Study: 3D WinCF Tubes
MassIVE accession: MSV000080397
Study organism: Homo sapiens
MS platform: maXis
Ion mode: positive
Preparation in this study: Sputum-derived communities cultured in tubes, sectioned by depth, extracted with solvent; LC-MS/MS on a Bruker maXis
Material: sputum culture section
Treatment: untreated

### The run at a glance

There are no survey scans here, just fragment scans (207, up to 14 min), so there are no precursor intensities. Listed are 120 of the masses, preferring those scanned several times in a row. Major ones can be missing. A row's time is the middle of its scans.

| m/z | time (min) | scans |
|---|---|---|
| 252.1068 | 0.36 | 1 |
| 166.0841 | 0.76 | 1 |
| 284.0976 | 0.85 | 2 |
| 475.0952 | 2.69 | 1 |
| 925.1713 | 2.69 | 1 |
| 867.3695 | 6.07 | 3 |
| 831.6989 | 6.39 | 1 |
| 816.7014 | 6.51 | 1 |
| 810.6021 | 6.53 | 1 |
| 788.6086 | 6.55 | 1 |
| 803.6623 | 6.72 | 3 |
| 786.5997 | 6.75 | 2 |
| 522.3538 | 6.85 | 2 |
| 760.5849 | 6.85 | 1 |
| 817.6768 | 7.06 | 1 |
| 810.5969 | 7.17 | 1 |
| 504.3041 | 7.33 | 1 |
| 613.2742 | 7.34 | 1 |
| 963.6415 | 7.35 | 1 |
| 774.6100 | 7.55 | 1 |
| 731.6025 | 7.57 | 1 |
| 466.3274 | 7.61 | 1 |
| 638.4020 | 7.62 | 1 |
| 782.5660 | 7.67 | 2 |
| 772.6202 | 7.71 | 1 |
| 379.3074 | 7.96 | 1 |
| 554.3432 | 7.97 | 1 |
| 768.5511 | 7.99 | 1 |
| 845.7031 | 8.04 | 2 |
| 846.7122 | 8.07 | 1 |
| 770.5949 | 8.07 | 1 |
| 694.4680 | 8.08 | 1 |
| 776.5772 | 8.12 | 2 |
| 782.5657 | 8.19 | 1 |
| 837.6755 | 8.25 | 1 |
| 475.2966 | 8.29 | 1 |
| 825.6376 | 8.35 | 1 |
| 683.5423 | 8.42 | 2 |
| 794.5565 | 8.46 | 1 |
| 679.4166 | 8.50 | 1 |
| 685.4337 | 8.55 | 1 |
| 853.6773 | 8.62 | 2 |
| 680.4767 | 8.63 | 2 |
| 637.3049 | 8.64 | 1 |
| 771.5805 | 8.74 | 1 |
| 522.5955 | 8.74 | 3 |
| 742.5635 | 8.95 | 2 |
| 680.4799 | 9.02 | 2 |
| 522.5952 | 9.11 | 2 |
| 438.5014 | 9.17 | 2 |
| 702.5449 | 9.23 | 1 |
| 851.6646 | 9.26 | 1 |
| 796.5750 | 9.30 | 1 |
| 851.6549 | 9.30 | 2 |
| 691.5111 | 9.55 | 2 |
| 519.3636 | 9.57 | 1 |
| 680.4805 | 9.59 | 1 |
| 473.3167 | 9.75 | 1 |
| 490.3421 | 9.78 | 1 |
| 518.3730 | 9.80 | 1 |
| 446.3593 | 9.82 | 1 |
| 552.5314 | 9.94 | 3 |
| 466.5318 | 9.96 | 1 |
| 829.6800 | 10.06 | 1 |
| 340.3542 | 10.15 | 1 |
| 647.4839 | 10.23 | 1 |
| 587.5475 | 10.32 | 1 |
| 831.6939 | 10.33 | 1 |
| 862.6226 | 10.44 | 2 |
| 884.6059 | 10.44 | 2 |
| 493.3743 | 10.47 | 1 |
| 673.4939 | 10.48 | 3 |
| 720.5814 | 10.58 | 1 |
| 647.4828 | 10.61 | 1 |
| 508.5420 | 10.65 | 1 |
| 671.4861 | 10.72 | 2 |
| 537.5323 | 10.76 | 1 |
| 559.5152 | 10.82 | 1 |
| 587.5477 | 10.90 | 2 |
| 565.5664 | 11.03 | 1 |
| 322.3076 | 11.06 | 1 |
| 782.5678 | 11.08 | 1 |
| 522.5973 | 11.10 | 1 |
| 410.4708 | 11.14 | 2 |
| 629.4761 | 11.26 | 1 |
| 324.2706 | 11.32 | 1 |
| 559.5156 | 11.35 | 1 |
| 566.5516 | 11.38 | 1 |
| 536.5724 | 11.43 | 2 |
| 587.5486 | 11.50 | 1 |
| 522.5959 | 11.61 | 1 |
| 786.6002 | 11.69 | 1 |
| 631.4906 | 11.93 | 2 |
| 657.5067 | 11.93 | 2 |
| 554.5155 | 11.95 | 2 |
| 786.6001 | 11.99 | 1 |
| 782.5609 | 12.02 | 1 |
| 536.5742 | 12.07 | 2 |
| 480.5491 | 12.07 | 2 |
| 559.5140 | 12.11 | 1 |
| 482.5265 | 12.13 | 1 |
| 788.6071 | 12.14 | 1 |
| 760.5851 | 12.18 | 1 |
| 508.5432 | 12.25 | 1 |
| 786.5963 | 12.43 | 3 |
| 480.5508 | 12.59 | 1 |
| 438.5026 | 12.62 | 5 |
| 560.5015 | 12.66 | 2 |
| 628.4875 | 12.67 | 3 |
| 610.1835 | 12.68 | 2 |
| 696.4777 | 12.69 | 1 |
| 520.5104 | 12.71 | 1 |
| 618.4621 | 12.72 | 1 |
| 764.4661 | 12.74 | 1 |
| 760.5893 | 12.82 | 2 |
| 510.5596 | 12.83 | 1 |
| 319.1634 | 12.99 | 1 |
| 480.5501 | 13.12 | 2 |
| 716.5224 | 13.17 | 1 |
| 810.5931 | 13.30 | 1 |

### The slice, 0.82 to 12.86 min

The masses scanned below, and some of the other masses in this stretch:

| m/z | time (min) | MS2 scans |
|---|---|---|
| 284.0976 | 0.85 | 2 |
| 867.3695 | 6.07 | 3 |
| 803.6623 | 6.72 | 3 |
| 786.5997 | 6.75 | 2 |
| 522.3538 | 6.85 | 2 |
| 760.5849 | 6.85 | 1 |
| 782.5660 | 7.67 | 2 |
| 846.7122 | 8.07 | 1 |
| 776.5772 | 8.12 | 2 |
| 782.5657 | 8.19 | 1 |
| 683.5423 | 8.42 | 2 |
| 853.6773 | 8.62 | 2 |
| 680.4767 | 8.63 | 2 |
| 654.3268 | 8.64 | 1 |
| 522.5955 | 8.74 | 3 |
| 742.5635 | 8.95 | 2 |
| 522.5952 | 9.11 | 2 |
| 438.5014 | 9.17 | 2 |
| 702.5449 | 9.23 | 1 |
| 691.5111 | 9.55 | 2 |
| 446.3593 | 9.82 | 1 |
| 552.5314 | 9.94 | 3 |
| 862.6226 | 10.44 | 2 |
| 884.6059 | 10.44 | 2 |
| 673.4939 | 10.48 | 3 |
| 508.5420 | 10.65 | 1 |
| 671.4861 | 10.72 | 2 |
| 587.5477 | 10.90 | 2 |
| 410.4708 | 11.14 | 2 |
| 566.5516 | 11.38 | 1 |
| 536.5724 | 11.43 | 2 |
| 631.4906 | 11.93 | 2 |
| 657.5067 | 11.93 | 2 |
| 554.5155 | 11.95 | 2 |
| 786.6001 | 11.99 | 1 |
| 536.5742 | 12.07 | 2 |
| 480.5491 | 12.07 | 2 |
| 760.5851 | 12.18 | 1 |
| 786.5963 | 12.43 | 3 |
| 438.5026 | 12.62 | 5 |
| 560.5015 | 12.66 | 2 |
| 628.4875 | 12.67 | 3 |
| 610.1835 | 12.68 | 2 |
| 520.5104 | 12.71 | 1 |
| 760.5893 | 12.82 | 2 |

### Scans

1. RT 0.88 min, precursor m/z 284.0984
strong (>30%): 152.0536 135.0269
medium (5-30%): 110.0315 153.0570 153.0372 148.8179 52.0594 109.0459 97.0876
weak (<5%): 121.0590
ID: Ion C10H14N5O5+, likely [M+H]+ of C10H13N5O5; structure open. (p = 0.96).
Ranked candidates for C10H13N5O5 [M+H]+: Guanosine, Nc1nc2c(ncn2C2OC(CO)C(O)C2O)c(=O)[nH]1, p=42%; none of these, p=58%

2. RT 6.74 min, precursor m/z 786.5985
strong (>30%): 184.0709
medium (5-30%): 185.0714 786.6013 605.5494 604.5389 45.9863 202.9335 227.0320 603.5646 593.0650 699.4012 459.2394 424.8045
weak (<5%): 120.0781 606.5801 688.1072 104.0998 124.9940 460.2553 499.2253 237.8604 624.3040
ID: PC 36:2, C44H84NO8P, [M+H]+; phosphatidylcholine by its class-specific fragments.
Fragment ions: m/z 605.5494 C39H73O4+ (C5H12NO4P lost); m/z 606.5801 C39H76NO3+ (C5H9O5P lost); m/z 786.6013 precursor

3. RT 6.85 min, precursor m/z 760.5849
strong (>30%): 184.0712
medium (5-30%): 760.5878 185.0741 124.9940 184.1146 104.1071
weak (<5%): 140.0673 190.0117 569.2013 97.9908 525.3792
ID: [M+H]+ of PC 34:1, C42H82NO8P (rule-based lipid annotation). Only the total of carbons and double bonds is known.
Fragment ions: m/z 104.1071 C5H14NO+; m/z 760.5878 precursor

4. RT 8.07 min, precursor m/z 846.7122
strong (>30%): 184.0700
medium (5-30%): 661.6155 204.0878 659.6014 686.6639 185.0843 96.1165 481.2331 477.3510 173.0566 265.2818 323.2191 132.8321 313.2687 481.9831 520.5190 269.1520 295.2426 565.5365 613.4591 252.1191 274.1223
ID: Tentative composition C48H98N2O7P+. What was isolated is the M+1 isotope of that ion.

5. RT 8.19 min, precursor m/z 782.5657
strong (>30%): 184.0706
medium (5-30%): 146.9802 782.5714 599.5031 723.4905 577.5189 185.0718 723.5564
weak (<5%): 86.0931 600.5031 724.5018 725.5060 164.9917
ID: Ion formula C42H82NNaO8P+; adduct and structure open. (p = 0.97). Likely class: Glycerophospholipids.
Fragment ions: m/z 146.9802 C2H5NaO4P+; m/z 164.9917 C2H7NaO5P+; m/z 600.5031 C33H72NNaO4P+ (C9H10O4 lost); m/z 723.4905 C39H73NaO8P+ (C3H9N lost); m/z 725.5060 C39H75NaO8P+ (C3H7N lost); m/z 782.5714 precursor

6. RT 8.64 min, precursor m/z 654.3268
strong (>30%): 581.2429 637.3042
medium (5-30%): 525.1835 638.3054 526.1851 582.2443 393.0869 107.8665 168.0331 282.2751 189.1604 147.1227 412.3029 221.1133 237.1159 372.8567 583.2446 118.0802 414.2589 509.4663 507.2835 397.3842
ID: The ion is best explained as C32H49N5NaO6S+.
Fragment ions: m/z 147.1227 C5H15N4O+; m/z 397.3842 C29H49+; m/z 581.2429 C28H38N4NaO6S+ (C4H11N lost); m/z 637.3042 C32H46N4NaO6S+ (NH3 lost)

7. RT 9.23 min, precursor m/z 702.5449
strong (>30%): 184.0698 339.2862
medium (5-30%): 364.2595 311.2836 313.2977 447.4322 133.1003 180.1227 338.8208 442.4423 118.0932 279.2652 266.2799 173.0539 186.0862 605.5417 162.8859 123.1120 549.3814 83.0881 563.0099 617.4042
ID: Tentative composition C39H77NO7P+.

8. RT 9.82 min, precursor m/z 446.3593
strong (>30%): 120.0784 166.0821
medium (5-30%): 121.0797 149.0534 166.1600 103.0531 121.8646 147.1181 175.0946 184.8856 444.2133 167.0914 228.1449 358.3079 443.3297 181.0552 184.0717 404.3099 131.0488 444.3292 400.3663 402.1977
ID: Tentative composition C28H48NO3+.

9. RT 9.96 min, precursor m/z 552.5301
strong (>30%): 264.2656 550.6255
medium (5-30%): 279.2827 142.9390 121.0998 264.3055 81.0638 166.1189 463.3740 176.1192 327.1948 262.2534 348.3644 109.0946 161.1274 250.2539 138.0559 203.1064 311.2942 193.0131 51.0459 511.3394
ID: Ion formula C35H70NO3+; adduct and structure open. A better scan would help confirm this.

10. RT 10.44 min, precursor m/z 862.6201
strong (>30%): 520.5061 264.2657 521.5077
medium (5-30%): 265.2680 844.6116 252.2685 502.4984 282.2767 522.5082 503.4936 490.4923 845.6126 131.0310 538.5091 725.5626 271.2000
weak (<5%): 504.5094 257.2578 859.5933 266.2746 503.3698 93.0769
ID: Tentative: Hex2Cer 18:1;O2/16:0 (C46H87NO13, [M+H]+).
Fragment ions: m/z 252.2685 C17H34N+; m/z 264.2657 C18H34N+; m/z 282.2767 C18H36NO+; m/z 490.4923 C33H64NO+; m/z 502.4984 C34H64NO+; m/z 504.5094 C34H66NO+; m/z 520.5061 C34H66NO2+; m/z 844.6116 C46H86NO12+ (H2O lost)

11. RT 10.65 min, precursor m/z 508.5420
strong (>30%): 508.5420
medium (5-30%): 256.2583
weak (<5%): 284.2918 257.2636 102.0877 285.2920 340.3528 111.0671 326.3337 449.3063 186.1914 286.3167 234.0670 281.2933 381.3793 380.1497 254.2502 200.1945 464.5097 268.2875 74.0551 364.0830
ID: Tentative composition C34H70NO+. A better scan would help confirm this.

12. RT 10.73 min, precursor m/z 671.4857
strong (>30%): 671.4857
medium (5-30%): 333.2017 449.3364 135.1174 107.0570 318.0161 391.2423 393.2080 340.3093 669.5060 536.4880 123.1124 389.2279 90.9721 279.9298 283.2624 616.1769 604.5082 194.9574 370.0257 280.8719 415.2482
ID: Tentative composition C39H68NaO7+.

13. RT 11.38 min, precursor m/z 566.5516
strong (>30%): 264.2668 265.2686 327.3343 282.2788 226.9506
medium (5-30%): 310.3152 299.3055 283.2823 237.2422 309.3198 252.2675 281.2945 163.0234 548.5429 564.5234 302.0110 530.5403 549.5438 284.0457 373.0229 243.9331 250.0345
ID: [M+H]+ of Cer 18:1;O2/18:0, C36H71NO3 (rule-based lipid annotation).
Fragment ions: m/z 252.2675 C17H34N+; m/z 264.2668 C18H34N+; m/z 282.2788 C18H36NO+; m/z 548.5429 C36H70NO2+ (H2O lost)

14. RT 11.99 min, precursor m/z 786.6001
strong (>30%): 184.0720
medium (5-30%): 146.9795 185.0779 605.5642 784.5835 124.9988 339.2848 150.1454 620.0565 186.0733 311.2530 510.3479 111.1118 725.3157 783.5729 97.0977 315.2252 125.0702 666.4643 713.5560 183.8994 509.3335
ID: Ion formula C44H85NO8P+; adduct and structure open. (p = 0.99).
Fragment ions: m/z 124.9988 C2H6O4P+

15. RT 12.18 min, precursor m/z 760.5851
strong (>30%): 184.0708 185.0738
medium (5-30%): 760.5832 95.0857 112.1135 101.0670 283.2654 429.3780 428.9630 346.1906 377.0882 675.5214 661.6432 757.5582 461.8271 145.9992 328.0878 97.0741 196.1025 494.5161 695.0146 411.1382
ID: Fragments are those of a phosphatidylcholine. Mass fits PC 34:1, C42H82NO8P, as [M+H]+.
Fragment ions: m/z 95.0857 C7H11+; m/z 145.9992 C4H5NO3P+; m/z 760.5832 precursor

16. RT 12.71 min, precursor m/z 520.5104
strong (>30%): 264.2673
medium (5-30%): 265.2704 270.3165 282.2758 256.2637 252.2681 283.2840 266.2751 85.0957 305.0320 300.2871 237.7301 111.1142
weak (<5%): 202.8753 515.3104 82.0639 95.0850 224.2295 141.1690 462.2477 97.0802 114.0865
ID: Lipid: Cer 18:1;O2/16:0 (C34H67NO3, [M+H-H2O]+).
Fragment ions: m/z 82.0639 C5H8N+; m/z 95.0850 C7H11+; m/z 252.2681 C17H34N+; m/z 256.2637 C16H34NO+; m/z 264.2673 C18H34N+; m/z 270.3165 C18H40N+; m/z 282.2758 C18H36NO+; m/z 300.2871 C18H38NO2+

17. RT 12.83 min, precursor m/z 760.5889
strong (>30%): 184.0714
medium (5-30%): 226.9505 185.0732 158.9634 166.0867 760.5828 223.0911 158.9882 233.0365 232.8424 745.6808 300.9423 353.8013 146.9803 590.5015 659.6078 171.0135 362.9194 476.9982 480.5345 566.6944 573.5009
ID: Ion C42H83NO8P+, likely [M+H]+ of C42H82NO8P; structure open. (p = 0.75). Likely class: Glycerophospholipids.
Fragment ions: m/z 166.0867 C9H12NO2+; m/z 573.5009 C34H70O4P+ (C8H13NO4 lost); m/z 760.5828 precursor

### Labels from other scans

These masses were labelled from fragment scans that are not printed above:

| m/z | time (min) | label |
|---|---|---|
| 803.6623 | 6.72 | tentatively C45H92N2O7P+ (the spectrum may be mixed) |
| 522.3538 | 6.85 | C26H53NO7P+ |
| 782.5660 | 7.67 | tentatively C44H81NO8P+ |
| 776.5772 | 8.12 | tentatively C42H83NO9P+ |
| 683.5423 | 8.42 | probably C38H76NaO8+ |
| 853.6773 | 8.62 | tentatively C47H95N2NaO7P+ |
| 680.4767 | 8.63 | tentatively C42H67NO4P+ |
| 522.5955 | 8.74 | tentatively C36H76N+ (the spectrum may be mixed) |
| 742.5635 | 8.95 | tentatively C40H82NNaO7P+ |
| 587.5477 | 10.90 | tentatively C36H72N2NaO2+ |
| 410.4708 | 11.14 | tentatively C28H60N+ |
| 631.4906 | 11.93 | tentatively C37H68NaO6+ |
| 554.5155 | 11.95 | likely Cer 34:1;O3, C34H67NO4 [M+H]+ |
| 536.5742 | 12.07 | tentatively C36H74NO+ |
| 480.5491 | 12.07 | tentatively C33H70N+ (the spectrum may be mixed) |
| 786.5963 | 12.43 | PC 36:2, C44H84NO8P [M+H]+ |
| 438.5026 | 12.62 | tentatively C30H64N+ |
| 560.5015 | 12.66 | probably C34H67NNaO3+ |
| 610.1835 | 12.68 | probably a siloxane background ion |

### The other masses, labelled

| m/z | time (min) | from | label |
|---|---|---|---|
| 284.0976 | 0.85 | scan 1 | probably C10H13N5O5 [M+H]+ |
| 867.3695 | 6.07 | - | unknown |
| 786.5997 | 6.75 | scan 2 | PC 36:2, C44H84NO8P [M+H]+ |
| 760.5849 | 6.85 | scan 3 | PC 34:1, C42H82NO8P [M+H]+ |
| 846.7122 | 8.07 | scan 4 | perhaps an isotope peak of C48H98N2O7P+ |
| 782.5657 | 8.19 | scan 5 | C42H82NNaO8P+ |
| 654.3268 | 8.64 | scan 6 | C32H49N5NaO6S+ |
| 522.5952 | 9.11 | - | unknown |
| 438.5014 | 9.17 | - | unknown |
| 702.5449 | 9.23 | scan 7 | tentatively C39H77NO7P+ |
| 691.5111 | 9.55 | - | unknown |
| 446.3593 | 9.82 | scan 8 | tentatively C28H48NO3+ |
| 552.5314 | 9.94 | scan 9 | probably C35H70NO3+ |
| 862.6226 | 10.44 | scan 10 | tentatively Hex2Cer 18:1;O2/16:0 or an isomer, C46H87NO13 [M+H]+ |
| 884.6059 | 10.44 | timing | probably [M+Na]+ of the molecule that gives 862.6226 (tentatively Hex2Cer 18:1;O2/16:0 or an isomer) |
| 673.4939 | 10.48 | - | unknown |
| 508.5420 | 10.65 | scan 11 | tentatively C34H70NO+ |
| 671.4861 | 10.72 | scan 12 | tentatively C39H68NaO7+ |
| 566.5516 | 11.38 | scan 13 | Cer 18:1;O2/18:0, C36H71NO3 [M+H]+ |
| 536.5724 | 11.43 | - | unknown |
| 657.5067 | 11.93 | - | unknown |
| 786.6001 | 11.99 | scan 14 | C44H85NO8P+ |
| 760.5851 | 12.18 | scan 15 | PC 34:1, C42H82NO8P [M+H]+ |
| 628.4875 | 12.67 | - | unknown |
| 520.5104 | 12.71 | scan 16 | Cer 18:1;O2/16:0, C34H67NO3 [M+H-H2O]+ |
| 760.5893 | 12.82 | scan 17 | probably C42H82NO8P [M+H]+ |

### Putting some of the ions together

- At 10.44 min, 2 masses probably come from one molecule, tentatively Hex2Cer 18:1;O2/16:0 or an isomer (C46H87NO13): 862.6226 [M+H]+ and 884.6059 [M+Na]+.